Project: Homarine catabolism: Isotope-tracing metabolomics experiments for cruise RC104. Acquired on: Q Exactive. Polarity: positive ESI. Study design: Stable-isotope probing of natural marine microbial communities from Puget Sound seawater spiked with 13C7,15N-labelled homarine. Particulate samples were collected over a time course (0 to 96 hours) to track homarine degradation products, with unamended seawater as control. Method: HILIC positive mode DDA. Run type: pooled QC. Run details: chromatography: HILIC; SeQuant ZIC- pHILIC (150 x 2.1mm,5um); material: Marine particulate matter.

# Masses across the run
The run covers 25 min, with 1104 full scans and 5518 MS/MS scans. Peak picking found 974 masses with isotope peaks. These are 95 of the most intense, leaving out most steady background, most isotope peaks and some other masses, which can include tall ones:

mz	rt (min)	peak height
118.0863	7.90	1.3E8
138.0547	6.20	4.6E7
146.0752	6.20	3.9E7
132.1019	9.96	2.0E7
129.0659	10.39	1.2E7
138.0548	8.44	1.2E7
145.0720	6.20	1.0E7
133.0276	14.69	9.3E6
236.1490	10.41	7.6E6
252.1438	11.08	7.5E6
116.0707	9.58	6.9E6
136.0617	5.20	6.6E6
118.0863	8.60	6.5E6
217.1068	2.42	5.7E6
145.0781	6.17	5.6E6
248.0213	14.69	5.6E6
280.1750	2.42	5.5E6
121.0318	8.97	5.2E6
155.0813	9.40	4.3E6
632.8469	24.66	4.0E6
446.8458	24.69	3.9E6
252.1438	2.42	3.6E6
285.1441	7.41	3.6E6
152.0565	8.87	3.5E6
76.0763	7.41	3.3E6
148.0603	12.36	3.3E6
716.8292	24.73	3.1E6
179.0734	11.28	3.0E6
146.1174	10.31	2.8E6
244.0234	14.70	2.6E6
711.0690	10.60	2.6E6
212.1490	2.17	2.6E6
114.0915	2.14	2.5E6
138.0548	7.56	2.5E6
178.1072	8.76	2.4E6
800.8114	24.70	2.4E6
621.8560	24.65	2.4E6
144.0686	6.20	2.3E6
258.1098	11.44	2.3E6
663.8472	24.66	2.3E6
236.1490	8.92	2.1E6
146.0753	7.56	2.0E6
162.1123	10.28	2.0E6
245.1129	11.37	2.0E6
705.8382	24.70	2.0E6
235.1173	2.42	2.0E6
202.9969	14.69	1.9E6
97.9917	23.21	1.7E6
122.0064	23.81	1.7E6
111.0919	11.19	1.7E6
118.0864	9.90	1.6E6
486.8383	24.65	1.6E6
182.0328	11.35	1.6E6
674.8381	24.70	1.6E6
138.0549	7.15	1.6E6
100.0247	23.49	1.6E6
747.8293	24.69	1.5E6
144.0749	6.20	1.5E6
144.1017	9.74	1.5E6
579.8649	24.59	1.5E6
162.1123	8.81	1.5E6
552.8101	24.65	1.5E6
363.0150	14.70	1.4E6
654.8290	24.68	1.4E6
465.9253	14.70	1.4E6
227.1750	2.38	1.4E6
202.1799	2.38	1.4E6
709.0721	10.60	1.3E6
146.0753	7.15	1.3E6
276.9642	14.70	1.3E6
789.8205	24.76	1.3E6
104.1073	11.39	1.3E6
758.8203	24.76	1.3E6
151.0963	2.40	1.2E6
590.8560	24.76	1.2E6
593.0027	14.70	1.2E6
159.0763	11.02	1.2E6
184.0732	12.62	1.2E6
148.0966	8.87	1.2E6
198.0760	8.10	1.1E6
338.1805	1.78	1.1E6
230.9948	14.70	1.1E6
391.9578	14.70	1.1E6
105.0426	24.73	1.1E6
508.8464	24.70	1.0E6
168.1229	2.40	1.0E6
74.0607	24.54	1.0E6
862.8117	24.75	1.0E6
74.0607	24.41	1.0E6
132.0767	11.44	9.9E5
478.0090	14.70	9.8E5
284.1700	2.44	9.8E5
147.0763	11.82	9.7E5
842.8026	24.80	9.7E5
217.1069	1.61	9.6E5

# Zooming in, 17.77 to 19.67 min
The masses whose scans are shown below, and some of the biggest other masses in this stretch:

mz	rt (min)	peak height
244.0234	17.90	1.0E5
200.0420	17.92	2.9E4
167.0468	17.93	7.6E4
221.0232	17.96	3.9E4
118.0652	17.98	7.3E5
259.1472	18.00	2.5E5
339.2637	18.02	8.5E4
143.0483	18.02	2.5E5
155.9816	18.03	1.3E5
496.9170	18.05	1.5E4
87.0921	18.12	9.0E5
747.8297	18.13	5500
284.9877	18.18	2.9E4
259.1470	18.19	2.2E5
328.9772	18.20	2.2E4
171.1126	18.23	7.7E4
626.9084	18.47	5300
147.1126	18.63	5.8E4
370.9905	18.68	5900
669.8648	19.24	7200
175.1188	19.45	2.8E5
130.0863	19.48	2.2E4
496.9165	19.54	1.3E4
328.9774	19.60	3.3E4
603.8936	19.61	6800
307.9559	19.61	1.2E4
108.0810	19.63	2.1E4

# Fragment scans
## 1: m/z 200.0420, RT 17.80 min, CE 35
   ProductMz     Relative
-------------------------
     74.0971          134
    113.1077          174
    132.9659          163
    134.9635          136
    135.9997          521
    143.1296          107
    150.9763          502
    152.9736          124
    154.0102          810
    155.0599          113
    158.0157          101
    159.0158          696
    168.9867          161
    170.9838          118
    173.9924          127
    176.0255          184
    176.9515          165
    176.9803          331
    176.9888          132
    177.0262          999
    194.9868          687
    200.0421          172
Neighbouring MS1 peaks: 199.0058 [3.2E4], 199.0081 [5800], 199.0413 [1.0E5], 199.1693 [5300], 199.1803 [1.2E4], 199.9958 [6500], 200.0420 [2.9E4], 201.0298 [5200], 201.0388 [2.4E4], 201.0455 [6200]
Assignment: No confident formula. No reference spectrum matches.

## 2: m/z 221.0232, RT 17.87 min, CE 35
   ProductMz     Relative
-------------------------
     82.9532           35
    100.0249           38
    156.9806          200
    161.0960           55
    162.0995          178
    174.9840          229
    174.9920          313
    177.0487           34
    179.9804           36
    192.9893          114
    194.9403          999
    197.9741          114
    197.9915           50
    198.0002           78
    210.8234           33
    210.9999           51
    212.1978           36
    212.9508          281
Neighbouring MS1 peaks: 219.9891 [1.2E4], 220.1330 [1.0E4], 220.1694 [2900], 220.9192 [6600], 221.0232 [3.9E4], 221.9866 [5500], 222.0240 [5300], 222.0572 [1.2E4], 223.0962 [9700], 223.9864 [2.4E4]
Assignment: Reads as inorganic or metal-containing ion. Confidence 0.80.

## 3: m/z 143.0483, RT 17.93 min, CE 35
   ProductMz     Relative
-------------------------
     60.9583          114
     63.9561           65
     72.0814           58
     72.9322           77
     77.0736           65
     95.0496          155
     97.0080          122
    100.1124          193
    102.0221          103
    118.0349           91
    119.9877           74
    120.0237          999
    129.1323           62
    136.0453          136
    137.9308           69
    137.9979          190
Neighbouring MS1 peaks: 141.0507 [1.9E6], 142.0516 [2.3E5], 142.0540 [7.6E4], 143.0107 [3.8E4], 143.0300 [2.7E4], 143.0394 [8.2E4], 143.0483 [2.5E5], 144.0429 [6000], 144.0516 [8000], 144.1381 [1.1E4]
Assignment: By mass alone: 95.0496 C6H7O+. No confident formula. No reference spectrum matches.

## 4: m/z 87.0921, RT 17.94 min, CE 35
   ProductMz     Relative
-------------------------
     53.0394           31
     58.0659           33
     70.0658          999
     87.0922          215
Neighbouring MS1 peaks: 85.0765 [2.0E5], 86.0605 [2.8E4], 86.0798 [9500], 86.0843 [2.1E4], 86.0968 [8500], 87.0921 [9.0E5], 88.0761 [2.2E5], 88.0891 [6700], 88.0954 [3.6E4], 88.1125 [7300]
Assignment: Likely formula C4H10N2 ([M+H]+, ion C4H11N2+). Confidence 0.85.
Candidates for C4H10N2 [M+H]+, with the chance of each:
- 2-methylprop-1-ene-1,1-diamine, CC(C)=C(N)N: 0.11
- 1-imino-2-methylpropan-2-amine, CC(C)(N)C=N: 0.04
- but-3-ene-1,1-diamine, C=CCC(N)N: 0.04
- 2-(methylideneamino)propan-2-amine, C=NC(C)(C)N: 0.04
- pyrrolidin-3-amine, NC1CCNC1: 0.03
- something else: 0.74
Assigned peaks:
- 70.0658 C4H8N+ (NH3 lost)
- 87.0922 precursor

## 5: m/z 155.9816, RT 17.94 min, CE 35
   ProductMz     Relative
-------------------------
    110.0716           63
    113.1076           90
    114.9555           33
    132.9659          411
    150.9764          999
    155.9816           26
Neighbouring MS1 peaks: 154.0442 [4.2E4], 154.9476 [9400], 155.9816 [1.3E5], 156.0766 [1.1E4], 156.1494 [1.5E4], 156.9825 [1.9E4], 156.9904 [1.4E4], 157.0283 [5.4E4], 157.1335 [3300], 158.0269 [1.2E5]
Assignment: Reads as inorganic or metal-containing ion. Confidence 0.80.

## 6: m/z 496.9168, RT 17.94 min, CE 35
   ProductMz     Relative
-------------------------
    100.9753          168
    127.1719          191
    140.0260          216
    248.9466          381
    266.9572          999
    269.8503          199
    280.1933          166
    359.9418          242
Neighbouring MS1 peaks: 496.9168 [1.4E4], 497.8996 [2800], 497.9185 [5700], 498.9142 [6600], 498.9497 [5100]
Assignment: Reads as inorganic or metal-containing ion. Confidence 0.65.

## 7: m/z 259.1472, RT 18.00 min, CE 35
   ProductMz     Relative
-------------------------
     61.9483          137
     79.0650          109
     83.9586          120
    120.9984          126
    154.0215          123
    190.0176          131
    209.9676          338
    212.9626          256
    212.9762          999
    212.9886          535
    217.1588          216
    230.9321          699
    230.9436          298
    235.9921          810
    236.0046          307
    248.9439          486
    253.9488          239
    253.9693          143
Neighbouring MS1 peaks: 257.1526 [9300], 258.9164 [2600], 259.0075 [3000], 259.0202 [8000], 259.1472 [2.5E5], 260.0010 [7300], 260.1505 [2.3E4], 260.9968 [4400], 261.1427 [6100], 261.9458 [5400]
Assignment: Reads as inorganic or metal-containing ion. This scan alone may not settle the call. Confidence 0.78.

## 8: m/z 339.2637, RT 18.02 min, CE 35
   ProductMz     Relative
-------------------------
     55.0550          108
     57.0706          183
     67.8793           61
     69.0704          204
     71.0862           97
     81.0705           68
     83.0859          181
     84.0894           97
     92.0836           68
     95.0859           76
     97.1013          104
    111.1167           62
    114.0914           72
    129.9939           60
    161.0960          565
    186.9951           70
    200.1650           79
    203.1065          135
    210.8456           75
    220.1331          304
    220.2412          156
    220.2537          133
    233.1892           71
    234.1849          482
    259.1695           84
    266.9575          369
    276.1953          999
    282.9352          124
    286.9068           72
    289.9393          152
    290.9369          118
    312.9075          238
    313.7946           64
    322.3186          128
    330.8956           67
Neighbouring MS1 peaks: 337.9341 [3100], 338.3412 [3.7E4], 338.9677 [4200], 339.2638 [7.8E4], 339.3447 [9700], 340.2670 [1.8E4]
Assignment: By mass alone: 161.0960 C11H13O+, 114.0914 C6H12NO+, 111.1167 C8H15+, 97.1013 C7H13+, 95.0859 C7H11+, 83.0859 C6H11+, 81.0705 C6H9+, 69.0704 C5H9+. No confident formula. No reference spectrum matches.

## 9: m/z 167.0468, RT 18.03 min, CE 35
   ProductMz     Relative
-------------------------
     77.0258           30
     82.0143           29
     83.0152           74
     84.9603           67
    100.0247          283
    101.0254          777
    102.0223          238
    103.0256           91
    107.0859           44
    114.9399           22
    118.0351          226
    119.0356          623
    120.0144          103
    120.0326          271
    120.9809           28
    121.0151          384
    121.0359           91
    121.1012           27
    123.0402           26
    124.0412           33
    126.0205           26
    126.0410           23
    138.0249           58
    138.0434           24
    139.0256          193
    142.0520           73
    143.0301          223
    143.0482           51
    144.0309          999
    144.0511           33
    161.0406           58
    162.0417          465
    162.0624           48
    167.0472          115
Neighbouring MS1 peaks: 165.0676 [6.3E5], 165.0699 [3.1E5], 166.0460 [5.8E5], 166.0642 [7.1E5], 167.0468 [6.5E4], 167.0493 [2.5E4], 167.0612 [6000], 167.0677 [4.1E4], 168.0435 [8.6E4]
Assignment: No confident formula. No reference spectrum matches. The spectrum may be mixed.

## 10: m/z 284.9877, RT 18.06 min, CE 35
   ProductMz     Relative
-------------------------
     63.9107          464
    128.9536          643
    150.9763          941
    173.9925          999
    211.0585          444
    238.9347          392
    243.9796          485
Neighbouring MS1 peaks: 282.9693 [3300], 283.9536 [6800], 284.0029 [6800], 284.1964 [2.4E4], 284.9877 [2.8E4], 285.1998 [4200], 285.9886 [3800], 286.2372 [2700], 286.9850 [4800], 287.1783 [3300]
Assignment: Reads as inorganic or metal-containing ion. Confidence 0.65.

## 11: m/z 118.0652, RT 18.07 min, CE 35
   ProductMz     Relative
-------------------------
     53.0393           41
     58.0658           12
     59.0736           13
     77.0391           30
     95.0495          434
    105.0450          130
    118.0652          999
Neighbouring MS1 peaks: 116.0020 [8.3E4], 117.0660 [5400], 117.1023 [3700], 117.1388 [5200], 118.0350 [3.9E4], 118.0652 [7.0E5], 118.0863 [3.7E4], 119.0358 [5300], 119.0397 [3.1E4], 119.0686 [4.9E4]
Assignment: Best ion formula, uncertain: C8H8N+.

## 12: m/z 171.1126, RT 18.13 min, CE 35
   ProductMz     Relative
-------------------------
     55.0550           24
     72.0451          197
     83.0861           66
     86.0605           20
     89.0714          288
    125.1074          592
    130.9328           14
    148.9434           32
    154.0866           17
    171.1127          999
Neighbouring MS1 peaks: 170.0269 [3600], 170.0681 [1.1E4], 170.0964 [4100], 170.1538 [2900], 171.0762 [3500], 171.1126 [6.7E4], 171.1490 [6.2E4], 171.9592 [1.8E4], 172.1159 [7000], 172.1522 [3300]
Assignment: Likely formula C8H14N2O2 ([M+H]+, ion C8H15N2O2+). Confidence 0.83. The spectrum may be mixed.
Assigned peaks:
- 72.0451 C3H6NO+ (C5H9NO lost)
- 83.0861 C6H11+ (C2H4N2O2 lost)
- 89.0714 C3H9N2O+ (C5H6O lost)
- 125.1074 C7H13N2+ (CH2O2 lost)
- 171.1127 precursor

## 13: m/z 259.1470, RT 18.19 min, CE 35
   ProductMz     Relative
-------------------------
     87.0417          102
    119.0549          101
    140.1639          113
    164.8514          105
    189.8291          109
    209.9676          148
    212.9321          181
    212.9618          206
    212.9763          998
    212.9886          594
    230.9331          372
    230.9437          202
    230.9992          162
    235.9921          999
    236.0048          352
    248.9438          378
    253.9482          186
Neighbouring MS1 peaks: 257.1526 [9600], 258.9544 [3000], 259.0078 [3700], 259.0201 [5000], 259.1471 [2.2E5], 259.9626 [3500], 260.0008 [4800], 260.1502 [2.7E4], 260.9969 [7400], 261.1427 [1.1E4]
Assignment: Reads as inorganic or metal-containing ion. This scan alone may not settle the call. Confidence 0.78.

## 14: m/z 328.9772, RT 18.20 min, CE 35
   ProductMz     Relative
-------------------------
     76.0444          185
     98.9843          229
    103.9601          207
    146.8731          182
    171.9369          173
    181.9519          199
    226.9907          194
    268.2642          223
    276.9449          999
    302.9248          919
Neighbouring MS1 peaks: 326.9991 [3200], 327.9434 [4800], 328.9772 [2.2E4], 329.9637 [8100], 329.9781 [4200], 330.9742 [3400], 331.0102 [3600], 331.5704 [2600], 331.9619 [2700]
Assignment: Reads as inorganic or metal-containing ion. Confidence 0.65.

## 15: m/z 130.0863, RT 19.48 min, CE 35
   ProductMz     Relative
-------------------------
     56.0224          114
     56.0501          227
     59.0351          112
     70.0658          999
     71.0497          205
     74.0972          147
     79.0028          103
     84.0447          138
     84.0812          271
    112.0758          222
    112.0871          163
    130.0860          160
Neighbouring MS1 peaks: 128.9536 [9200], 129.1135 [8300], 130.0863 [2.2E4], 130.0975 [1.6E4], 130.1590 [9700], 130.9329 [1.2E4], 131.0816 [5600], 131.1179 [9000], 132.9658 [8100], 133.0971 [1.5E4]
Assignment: Likely formula C6H11NO2 ([M+H]+, ion C6H12NO2+). Confidence 0.82. The spectrum may be mixed.
Candidates for C6H11NO2 [M+H]+, with the chance of each:
- 3-iminohexanoic acid, CCCC(=N)CC(=O)O: 0.06
- 5-iminohexanoic acid, CC(=N)CCCC(=O)O: 0.04
- O=C(O)CC1CCCN1: 0.04
- something else: 0.86
Assigned peaks:
- 56.0501 C3H6N+ (C3H6O2 lost)
- 70.0658 C4H8N+ (C2H4O2 lost)
- 71.0497 C4H7O+ (C2H5NO lost)
- 74.0972 C4H12N+ (C2O2 lost)
- 84.0447 C4H6NO+ (C2H6O lost)
- 84.0812 C5H10N+ (CH2O2 lost)
- 112.0758 C6H10NO+ (H2O lost)
- 130.0860 precursor

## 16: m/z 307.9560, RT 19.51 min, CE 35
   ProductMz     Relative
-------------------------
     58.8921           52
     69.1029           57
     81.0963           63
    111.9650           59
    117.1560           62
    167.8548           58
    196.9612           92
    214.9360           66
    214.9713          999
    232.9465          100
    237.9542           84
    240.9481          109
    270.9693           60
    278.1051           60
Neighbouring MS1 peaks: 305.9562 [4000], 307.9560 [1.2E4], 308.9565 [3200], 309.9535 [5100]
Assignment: Reads as inorganic or metal-containing ion. Confidence 0.80.

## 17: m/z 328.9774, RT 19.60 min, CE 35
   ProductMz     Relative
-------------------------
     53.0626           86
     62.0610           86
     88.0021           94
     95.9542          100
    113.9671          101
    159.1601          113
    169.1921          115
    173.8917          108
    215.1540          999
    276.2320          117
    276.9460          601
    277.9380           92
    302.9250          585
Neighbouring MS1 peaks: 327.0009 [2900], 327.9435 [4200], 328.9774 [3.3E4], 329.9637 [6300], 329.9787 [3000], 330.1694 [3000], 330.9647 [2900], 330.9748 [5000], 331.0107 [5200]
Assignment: Reads as inorganic or metal-containing ion. This scan alone may not settle the call. Confidence 0.78.

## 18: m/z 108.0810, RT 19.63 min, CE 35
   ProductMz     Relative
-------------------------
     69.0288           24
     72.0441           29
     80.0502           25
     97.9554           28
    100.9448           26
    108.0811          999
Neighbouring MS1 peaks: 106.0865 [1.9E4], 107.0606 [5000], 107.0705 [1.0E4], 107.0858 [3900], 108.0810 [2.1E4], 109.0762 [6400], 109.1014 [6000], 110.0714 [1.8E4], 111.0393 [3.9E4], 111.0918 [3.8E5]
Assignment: Best ion formula, uncertain: C7H10N+. Possibly formed in the source.

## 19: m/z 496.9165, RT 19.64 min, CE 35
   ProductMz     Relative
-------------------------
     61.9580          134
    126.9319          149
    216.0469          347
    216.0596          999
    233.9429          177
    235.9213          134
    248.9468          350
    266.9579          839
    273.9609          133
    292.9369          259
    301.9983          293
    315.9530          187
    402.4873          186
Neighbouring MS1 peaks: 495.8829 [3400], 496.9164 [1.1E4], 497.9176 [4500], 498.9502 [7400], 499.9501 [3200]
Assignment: Reads as inorganic or metal-containing ion. This scan alone may not settle the call. Confidence 0.78.

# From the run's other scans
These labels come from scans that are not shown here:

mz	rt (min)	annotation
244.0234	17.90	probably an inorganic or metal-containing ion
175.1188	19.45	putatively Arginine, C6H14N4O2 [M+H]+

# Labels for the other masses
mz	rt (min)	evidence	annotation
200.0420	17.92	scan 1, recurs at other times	unknown (perhaps background, or a peak's tail)
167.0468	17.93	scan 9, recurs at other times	unknown (perhaps background, or a peak's tail)
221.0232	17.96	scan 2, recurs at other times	probably an inorganic or metal-containing ion (perhaps background, or a peak's tail)
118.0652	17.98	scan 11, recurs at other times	tentatively C8H8N+ (perhaps background, or a peak's tail)
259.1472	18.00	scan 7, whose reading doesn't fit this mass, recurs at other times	unknown (perhaps background, or a peak's tail)
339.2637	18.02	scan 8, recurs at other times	unknown (perhaps background, or a peak's tail)
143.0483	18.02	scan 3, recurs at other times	unknown (perhaps background, or a peak's tail)
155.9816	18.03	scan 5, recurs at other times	probably an inorganic or metal-containing ion (perhaps background, or a peak's tail)
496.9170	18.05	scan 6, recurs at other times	probably an inorganic or metal-containing ion (perhaps background, or a peak's tail)
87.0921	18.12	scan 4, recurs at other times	probably C4H10N2 [M+H]+ (perhaps background, or a peak's tail)
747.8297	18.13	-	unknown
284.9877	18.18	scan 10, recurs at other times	probably an inorganic or metal-containing ion (perhaps background, or a peak's tail)
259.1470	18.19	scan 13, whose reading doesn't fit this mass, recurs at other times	unknown (perhaps background, or a peak's tail)
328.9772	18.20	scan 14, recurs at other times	probably an inorganic or metal-containing ion (perhaps background, or a peak's tail)
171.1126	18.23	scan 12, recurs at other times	probably C8H14N2O2 [M+H]+ (the spectrum may be mixed) (perhaps background, or a peak's tail)
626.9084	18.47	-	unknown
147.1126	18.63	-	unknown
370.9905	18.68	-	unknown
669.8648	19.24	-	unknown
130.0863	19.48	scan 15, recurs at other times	probably C6H11NO2 [M+H]+ (the spectrum may be mixed) (perhaps background, or a peak's tail)
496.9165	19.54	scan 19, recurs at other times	probably an inorganic or metal-containing ion (perhaps background, or a peak's tail)
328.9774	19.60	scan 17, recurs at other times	probably an inorganic or metal-containing ion (perhaps background, or a peak's tail)
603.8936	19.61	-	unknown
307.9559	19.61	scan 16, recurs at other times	probably an inorganic or metal-containing ion (perhaps background, or a peak's tail)
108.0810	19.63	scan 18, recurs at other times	tentatively C7H10N+ (perhaps background, or a peak's tail)